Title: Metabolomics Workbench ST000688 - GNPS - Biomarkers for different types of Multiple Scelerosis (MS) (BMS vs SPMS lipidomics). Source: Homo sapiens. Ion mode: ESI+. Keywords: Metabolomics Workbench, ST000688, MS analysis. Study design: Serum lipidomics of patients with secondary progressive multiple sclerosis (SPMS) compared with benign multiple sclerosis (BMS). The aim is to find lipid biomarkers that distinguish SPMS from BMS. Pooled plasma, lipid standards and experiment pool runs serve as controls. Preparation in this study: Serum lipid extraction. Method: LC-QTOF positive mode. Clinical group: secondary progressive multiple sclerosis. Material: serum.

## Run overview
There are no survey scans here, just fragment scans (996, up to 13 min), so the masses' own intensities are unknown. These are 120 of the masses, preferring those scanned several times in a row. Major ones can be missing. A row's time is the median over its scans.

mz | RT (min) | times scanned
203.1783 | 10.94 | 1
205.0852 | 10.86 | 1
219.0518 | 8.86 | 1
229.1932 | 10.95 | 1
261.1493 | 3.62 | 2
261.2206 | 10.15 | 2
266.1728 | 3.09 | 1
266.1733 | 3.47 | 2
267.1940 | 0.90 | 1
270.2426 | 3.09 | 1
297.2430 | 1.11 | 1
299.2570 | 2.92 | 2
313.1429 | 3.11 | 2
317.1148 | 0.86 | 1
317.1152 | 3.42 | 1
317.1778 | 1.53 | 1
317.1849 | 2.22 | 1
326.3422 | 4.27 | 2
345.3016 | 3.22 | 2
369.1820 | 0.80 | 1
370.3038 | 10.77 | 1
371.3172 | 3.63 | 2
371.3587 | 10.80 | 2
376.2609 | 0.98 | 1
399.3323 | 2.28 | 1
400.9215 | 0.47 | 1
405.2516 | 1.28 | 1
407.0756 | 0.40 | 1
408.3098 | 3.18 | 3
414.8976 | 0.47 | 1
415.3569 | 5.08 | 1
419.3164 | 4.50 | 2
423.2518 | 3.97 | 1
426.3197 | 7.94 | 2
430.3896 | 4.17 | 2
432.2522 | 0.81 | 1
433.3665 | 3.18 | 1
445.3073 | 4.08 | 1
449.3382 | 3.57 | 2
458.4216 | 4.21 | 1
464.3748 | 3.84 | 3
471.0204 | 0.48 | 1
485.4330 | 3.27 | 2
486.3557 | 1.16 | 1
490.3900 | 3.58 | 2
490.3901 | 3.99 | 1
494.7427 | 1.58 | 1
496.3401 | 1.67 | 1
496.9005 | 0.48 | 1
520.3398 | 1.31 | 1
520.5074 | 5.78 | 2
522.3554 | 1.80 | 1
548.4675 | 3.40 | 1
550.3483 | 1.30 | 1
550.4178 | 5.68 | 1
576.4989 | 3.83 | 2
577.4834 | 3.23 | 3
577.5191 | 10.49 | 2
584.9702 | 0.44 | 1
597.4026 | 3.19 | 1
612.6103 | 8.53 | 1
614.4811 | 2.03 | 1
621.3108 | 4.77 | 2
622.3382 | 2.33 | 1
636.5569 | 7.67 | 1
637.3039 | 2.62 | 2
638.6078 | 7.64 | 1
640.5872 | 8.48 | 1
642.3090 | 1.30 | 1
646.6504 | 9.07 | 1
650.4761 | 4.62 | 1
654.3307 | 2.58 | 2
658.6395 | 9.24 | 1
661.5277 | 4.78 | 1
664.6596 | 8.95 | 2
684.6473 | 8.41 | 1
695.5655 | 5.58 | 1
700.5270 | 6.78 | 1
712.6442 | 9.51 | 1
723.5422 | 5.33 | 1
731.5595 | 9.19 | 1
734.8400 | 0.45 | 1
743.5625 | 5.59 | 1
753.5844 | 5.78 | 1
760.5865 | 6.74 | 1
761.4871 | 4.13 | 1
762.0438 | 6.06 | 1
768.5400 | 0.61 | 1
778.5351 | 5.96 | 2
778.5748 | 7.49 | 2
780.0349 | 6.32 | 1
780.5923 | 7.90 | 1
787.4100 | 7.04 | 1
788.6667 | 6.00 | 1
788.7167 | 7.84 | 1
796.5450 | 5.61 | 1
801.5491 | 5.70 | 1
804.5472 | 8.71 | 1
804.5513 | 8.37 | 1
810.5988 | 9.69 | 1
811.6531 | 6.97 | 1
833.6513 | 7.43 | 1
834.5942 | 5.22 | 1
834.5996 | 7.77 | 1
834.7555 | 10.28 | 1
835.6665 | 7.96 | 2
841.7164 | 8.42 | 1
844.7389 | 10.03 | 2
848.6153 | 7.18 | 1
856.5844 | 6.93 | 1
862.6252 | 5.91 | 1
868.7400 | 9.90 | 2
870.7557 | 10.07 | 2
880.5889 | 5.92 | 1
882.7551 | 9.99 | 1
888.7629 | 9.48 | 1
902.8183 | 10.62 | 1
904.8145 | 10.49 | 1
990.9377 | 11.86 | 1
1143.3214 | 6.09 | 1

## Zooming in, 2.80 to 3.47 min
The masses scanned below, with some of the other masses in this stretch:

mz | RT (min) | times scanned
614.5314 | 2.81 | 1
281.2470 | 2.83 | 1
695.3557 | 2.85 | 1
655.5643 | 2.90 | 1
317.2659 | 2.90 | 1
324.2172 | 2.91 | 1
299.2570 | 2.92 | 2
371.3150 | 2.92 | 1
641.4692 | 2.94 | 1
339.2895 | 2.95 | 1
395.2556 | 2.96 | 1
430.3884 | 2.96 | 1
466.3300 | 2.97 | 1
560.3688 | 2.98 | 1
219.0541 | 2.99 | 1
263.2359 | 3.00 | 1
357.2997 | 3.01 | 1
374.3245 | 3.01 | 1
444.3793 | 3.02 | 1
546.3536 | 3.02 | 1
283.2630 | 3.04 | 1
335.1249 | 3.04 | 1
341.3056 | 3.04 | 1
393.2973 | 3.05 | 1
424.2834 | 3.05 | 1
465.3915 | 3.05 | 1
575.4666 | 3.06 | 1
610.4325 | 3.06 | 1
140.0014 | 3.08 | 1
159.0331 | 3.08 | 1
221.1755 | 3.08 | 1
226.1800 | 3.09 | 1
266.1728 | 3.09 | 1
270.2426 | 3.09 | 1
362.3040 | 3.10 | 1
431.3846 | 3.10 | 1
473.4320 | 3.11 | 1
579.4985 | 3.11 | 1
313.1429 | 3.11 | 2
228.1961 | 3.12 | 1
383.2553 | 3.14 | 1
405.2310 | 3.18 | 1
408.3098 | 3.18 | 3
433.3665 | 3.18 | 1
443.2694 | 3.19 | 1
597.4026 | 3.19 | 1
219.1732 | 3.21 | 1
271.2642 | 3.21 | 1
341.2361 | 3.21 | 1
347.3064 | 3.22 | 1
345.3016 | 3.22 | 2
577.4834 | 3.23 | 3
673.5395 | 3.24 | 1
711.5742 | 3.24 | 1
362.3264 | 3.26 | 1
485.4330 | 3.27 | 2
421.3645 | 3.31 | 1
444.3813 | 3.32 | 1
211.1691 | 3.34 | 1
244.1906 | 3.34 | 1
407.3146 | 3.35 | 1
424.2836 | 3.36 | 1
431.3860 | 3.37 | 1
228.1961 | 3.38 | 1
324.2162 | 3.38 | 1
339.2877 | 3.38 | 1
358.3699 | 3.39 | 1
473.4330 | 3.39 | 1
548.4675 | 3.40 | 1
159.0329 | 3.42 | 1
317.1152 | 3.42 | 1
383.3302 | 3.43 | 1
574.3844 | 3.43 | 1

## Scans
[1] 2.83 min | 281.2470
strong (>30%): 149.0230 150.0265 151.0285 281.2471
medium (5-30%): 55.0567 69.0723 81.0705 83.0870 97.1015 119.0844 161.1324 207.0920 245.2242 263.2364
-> Ion formula probably C18H33O2+. A better scan would help confirm this. Much of the strong signal is not assigned to this ion.

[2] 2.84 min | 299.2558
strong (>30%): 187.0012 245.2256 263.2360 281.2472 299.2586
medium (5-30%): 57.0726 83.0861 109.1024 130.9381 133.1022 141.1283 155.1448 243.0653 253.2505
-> Neutral losses: CH2O2 to 253.2505. By mass alone: 83.0861 C6H11+.

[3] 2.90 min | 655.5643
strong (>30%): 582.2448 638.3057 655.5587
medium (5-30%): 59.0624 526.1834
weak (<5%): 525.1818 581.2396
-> Ion formula probably C38H75N2O6+. This ion alone may not settle the call. Much of the strong signal is not assigned to this ion.

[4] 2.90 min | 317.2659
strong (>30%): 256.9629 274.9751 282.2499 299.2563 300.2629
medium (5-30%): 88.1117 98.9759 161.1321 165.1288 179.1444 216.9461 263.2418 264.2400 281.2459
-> By mass alone: 88.1117 C5H14N+.

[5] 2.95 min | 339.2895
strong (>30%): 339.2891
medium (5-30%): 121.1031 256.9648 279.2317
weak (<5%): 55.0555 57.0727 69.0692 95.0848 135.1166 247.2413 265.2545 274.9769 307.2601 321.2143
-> The ion is C21H39O3+. Possibly formed in the source.

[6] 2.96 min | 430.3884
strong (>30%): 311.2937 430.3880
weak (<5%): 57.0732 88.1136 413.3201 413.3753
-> Formula candidates: C25H52NO4+, score 0.66.

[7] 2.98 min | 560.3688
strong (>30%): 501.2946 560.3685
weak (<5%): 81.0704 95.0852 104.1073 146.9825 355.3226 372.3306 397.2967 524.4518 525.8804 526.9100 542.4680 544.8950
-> C27H56NNaO7P+; most likely C27H56NO7P as [M+Na]+. No structure assigned. (p = 0.93).
Annotated peaks: 104.1073 C5H14NO+ | 146.9825 C2H5NaO4P+ | 501.2946 C24H47NaO7P+ | 560.3685 C27H56NNaO7P+ precursor

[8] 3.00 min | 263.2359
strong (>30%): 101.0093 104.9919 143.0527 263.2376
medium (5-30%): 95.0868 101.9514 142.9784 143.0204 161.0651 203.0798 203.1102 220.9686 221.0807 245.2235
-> The ion is C18H31O+. A better scan would help confirm this.

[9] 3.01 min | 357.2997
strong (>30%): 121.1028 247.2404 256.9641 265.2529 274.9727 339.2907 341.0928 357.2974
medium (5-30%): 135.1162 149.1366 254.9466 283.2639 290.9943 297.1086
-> Lipid MG 18:1 (C21H40O4, [M+H]+); chains and positions are not fixed. A better scan would help confirm this. (p = 0.92).
Annotated peaks: 135.1162 C10H15+ | 247.2404 C18H31+ | 265.2529 C18H33O+ | 283.2639 C18H35O2+ | 339.2907 C21H39O3+ | 357.2974 C21H41O4+ precursor

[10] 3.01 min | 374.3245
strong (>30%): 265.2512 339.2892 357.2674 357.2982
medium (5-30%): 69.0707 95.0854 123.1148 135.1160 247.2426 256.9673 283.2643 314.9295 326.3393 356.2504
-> Elutes with scan 9, and together they fit one molecule, C21H40O4, as [M+H]+ there and [M+NH4]+ here. Likely the lipid MG 18:1 (C21H40O4, [M+NH4]+). (p = 0.84).
Annotated peaks: 69.0707 C5H9+ | 95.0854 C7H11+ | 135.1160 C10H15+ | 247.2426 C18H31+ | 265.2512 C18H33O+ | 283.2643 C18H35O2+ | 339.2892 C21H39O3+ | 357.2982 C21H41O4+

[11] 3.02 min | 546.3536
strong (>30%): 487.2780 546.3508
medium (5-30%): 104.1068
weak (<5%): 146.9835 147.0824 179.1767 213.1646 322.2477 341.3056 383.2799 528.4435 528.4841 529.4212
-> A weak lead: LPC 18:0, C26H54NO7P, [M+Na]+. (p = 0.68).
Annotated peaks: 104.1068 C5H14NO+ | 146.9835 C4H4O4P+ | 487.2780 C23H45NaO7P+ | 546.3508 C26H54NNaO7P+ precursor

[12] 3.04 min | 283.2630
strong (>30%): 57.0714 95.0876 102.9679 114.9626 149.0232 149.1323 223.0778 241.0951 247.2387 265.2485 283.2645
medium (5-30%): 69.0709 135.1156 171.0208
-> The ion is C18H35O2+. Possibly formed in the source.

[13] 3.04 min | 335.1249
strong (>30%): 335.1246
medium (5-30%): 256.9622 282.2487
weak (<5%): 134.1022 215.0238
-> The ion is C19H20NaO4+. This ion alone may not settle the call.

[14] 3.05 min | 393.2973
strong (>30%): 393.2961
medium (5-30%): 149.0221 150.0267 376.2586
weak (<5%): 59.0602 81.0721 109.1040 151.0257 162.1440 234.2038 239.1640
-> The ion is C22H42NaO4+. This ion alone may not settle the call.

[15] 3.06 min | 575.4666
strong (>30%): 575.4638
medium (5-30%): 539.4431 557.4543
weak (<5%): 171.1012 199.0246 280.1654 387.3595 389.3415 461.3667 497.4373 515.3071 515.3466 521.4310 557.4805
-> Ion formula probably C36H63O5+. (p = 0.65).
Annotated peaks: 171.1012 C9H15O3+ | 387.3595 C27H47O+ | 389.3415 C26H45O2+ | 497.4373 C34H57O2+ | 539.4431 C36H59O3+ | 557.4543 C36H61O4+ | 575.4638 C36H63O5+ precursor

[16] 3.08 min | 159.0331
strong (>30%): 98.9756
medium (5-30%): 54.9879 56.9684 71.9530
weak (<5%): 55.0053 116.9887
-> Likely inorganic or metal-containing ion. (p = 0.80)

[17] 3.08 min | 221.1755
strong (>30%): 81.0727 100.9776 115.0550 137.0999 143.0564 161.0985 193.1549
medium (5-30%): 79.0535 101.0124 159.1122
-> Unassigned.

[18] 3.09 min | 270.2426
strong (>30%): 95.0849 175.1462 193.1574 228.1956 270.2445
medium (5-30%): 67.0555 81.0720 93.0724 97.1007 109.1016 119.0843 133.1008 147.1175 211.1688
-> Neutral losses: C3H6 to 228.1956, C3H9N to 211.1688. By mass alone: 109.1016 C8H13+, 97.1007 C7H13+, 95.0849 C7H11+.

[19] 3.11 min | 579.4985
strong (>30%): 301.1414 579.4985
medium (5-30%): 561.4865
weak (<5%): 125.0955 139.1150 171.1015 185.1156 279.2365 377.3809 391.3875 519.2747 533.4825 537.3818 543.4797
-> Neutral losses: H2O to 561.4865. Formula candidates: C36H67O5+, score 0.97. Top candidate: [M+H]+ of C36H66O5. If C36H67O5+: assigned product ions: 561.4865 C36H65O4+, 543.4797 C36H63O3+, 171.1015 C9H15O3+, 125.0955 C8H13O+.

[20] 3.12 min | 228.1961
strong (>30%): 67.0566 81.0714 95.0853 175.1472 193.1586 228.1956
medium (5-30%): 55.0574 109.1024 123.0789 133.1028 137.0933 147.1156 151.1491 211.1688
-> The ion is C13H26NO2+.

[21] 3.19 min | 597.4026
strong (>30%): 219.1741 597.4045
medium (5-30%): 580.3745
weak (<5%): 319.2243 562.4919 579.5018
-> Formula candidates: C34H53N4O5+, score 0.15.

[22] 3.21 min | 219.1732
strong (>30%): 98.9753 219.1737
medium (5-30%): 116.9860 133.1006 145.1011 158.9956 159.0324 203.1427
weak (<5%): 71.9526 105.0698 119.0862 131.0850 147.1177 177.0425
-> Ion formula probably C15H23O+. A better scan would help confirm this.

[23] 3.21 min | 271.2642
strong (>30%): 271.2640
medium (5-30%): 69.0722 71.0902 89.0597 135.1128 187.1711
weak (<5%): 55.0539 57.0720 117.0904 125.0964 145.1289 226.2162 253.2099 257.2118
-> Ion formula probably C17H35O2+. A better scan would help confirm this.

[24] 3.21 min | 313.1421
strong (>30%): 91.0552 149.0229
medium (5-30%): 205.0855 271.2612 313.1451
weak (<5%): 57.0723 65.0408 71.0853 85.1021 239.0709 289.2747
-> Likely Benzyl butyl phthalate, CCCCOC(=O)c1ccccc1C(=O)OCc1ccccc1 or a close isomer (C19H20O4, [M+H]+). A better scan would help confirm this. (p = 0.83).
Annotated peaks: 149.0229 C8H5O3+ | 205.0855 C12H13O3+ | 239.0709 C15H11O3+ | 313.1451 C19H21O4+ precursor

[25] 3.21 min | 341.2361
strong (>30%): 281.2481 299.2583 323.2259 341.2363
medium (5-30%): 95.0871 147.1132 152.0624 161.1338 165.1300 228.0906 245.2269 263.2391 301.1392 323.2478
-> Neutral losses: H2O to 323.2259.

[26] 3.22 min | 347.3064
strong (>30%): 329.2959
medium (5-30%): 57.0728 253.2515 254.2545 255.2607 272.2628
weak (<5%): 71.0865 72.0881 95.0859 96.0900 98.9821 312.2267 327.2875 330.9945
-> Ion formula probably C20H41O4+. What was isolated is the M+2 isotope of that ion.

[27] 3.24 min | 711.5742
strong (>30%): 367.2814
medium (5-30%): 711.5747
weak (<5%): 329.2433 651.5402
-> Likely the lipid MG 17:0 (C20H40O4, [2M+Na]+). This ion alone may not settle the call. (p = 0.76).
Annotated peaks: 367.2814 C20H40NaO4+ | 711.5747 C40H80NaO8+ precursor

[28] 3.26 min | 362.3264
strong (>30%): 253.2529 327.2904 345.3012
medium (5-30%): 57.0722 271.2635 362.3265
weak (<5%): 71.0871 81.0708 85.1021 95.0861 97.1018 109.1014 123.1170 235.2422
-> Elutes with scan 27, and the two masses fit one molecule, C20H40O4, as [2M+Na]+ there and [M+NH4]+ here. Likely the lipid MG 17:0 (C20H40O4, [M+NH4]+). (p = 0.83).
Annotated peaks: 95.0861 C7H11+ | 253.2529 C17H33O+ | 271.2635 C17H35O2+ | 327.2904 C20H39O3+ | 345.3012 C20H41O4+ | 362.3265 C20H44NO4+ precursor

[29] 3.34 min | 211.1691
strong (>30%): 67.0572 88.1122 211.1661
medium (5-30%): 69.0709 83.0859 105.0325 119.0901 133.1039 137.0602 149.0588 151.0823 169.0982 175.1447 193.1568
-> By mass alone: 88.1122 C5H14N+, 83.0859 C6H11+.

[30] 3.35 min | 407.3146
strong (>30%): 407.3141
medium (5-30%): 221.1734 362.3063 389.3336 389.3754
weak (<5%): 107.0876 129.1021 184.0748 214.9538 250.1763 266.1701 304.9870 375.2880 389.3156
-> Neutral losses: CH4O to 375.2880.

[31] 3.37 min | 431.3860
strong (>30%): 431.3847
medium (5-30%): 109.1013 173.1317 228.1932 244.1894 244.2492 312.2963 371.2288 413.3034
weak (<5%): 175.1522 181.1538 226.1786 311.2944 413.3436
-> By mass alone: 173.1317 C13H17+, 109.1013 C8H13+.

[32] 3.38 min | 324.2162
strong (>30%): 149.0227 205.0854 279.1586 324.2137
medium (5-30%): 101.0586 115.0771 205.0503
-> Neutral losses: C2H7N to 279.1586. Formula candidates: C18H30NO4+, score 0.37.

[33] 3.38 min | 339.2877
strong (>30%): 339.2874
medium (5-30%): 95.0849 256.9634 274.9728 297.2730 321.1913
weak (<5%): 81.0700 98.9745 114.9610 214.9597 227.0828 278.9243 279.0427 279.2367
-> Ion formula probably C21H39O3+. This spectrum alone may not be enough to confirm it.

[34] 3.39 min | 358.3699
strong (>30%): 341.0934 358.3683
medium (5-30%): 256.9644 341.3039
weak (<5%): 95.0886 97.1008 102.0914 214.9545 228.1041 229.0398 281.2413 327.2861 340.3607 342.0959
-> Ion formula probably C22H48NO2+.

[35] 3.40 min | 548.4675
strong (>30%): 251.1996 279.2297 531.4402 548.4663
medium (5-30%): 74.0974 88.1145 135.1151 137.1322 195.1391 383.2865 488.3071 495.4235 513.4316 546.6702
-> Neutral losses: NH3 to 531.4402, H2O + NH3 to 513.4316. By mass alone: 137.1322 C10H17+.

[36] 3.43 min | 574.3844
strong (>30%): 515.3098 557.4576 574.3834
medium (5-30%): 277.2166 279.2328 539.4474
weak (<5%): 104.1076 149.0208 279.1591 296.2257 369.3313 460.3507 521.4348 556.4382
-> Ion formula probably C28H58NNaO7P+. (p = 0.85). Class: Glycerophospholipids.
Annotated peaks: 104.1076 C5H14NO+ | 277.2166 C18H29O2+ | 279.1591 C16H23O4+ | 279.2328 C18H31O2+ | 460.3507 C23H52NNaO4P+ | 515.3098 C25H49NaO7P+ | 574.3834 C28H58NNaO7P+ precursor

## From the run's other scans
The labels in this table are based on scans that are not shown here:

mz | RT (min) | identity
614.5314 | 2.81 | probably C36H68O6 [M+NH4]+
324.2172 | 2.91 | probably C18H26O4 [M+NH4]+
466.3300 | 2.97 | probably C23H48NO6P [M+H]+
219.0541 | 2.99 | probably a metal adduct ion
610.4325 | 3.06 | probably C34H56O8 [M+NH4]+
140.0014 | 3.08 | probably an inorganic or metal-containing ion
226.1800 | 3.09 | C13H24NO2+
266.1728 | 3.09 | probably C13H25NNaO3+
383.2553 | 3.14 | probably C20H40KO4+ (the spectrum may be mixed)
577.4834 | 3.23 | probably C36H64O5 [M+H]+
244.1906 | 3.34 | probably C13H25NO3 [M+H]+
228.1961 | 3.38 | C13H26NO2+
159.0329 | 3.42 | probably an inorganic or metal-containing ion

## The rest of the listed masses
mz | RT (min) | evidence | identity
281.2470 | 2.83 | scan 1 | tentatively C18H33O2+ (the spectrum may be mixed)
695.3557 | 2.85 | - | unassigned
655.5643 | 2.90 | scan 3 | tentatively C38H75N2O6+ (the spectrum may be mixed)
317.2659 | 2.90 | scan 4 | unassigned
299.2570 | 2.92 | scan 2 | unassigned
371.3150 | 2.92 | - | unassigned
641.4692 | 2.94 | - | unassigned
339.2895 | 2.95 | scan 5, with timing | probably [M+H-H2O]+ of the molecule that gives 357.2997 (likely MG 18:1)
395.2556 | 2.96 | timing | probably [M+K]+ of the molecule that gives 357.2997 (likely MG 18:1)
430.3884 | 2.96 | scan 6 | unassigned
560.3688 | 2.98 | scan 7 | probably C27H56NO7P [M+Na]+
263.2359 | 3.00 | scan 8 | probably C18H31O+
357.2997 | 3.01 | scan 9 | likely MG 18:1, C21H40O4 [M+H]+
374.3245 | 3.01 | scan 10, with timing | probably [M+NH4]+ of the molecule that gives 357.2997 (likely MG 18:1)
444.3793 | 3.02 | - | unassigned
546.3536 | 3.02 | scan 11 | tentatively LPC 18:0, C26H54NO7P [M+Na]+
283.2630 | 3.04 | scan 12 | probably C18H35O2+
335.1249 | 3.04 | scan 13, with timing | probably [M+Na]+ of the molecule that gives 313.1429 (likely Benzyl butyl phthalate or an isomer), usually a lab contaminant
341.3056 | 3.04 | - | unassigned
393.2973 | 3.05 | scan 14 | probably C22H42NaO4+
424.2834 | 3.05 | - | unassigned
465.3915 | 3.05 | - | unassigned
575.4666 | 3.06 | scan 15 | tentatively C36H63O5+
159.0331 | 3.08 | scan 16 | probably an inorganic or metal-containing ion
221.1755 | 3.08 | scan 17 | unassigned
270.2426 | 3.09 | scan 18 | unassigned
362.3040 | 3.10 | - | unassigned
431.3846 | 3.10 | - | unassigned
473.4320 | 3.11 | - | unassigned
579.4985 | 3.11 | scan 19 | unassigned
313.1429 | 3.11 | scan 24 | likely Benzyl butyl phthalate or an isomer, C19H20O4 [M+H]+, usually a lab contaminant
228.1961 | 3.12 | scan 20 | probably C13H26NO2+
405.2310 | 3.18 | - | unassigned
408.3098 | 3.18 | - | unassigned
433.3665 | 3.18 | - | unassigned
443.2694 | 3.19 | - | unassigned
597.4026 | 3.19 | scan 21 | unassigned
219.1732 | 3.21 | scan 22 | tentatively C15H23O+
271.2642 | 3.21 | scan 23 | tentatively C17H35O2+
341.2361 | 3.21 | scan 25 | unassigned
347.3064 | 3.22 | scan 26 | perhaps an isotope peak of C20H41O4+
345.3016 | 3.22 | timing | probably [M+H]+ of the molecule that gives 362.3264 (likely MG 17:0)
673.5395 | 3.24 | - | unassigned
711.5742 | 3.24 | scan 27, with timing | probably [2M+Na]+ of the molecule that gives 362.3264 (likely MG 17:0)
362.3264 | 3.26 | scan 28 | likely MG 17:0, C20H40O4 [M+NH4]+
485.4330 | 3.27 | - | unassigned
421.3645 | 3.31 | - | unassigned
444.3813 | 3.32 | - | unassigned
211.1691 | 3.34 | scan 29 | unassigned
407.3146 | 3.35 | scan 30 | unassigned
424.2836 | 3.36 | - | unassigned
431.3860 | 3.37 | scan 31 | unassigned
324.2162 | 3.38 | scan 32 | unassigned
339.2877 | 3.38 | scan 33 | tentatively C21H39O3+
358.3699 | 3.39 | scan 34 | tentatively C22H48NO2+
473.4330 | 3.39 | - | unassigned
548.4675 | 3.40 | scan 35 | unassigned
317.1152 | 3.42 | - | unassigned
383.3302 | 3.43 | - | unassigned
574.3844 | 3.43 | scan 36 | tentatively C28H58NNaO7P+

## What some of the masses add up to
- At 3.01 min, 4 masses probably come from one molecule, likely MG 18:1 (C21H40O4): 357.2997 [M+H]+, 374.3245 [M+NH4]+, 395.2556 [M+K]+ and 339.2895 [M+H-H2O]+.
- At 3.11 min, 2 masses probably come from one molecule, likely Benzyl butyl phthalate or an isomer (C19H20O4), usually a lab contaminant: 313.1429 [M+H]+ and 335.1249 [M+Na]+.
- At 3.26 min, 3 masses probably come from one molecule, likely MG 17:0 (C20H40O4): 362.3264 [M+NH4]+, 345.3016 [M+H]+ and 711.5742 [2M+Na]+.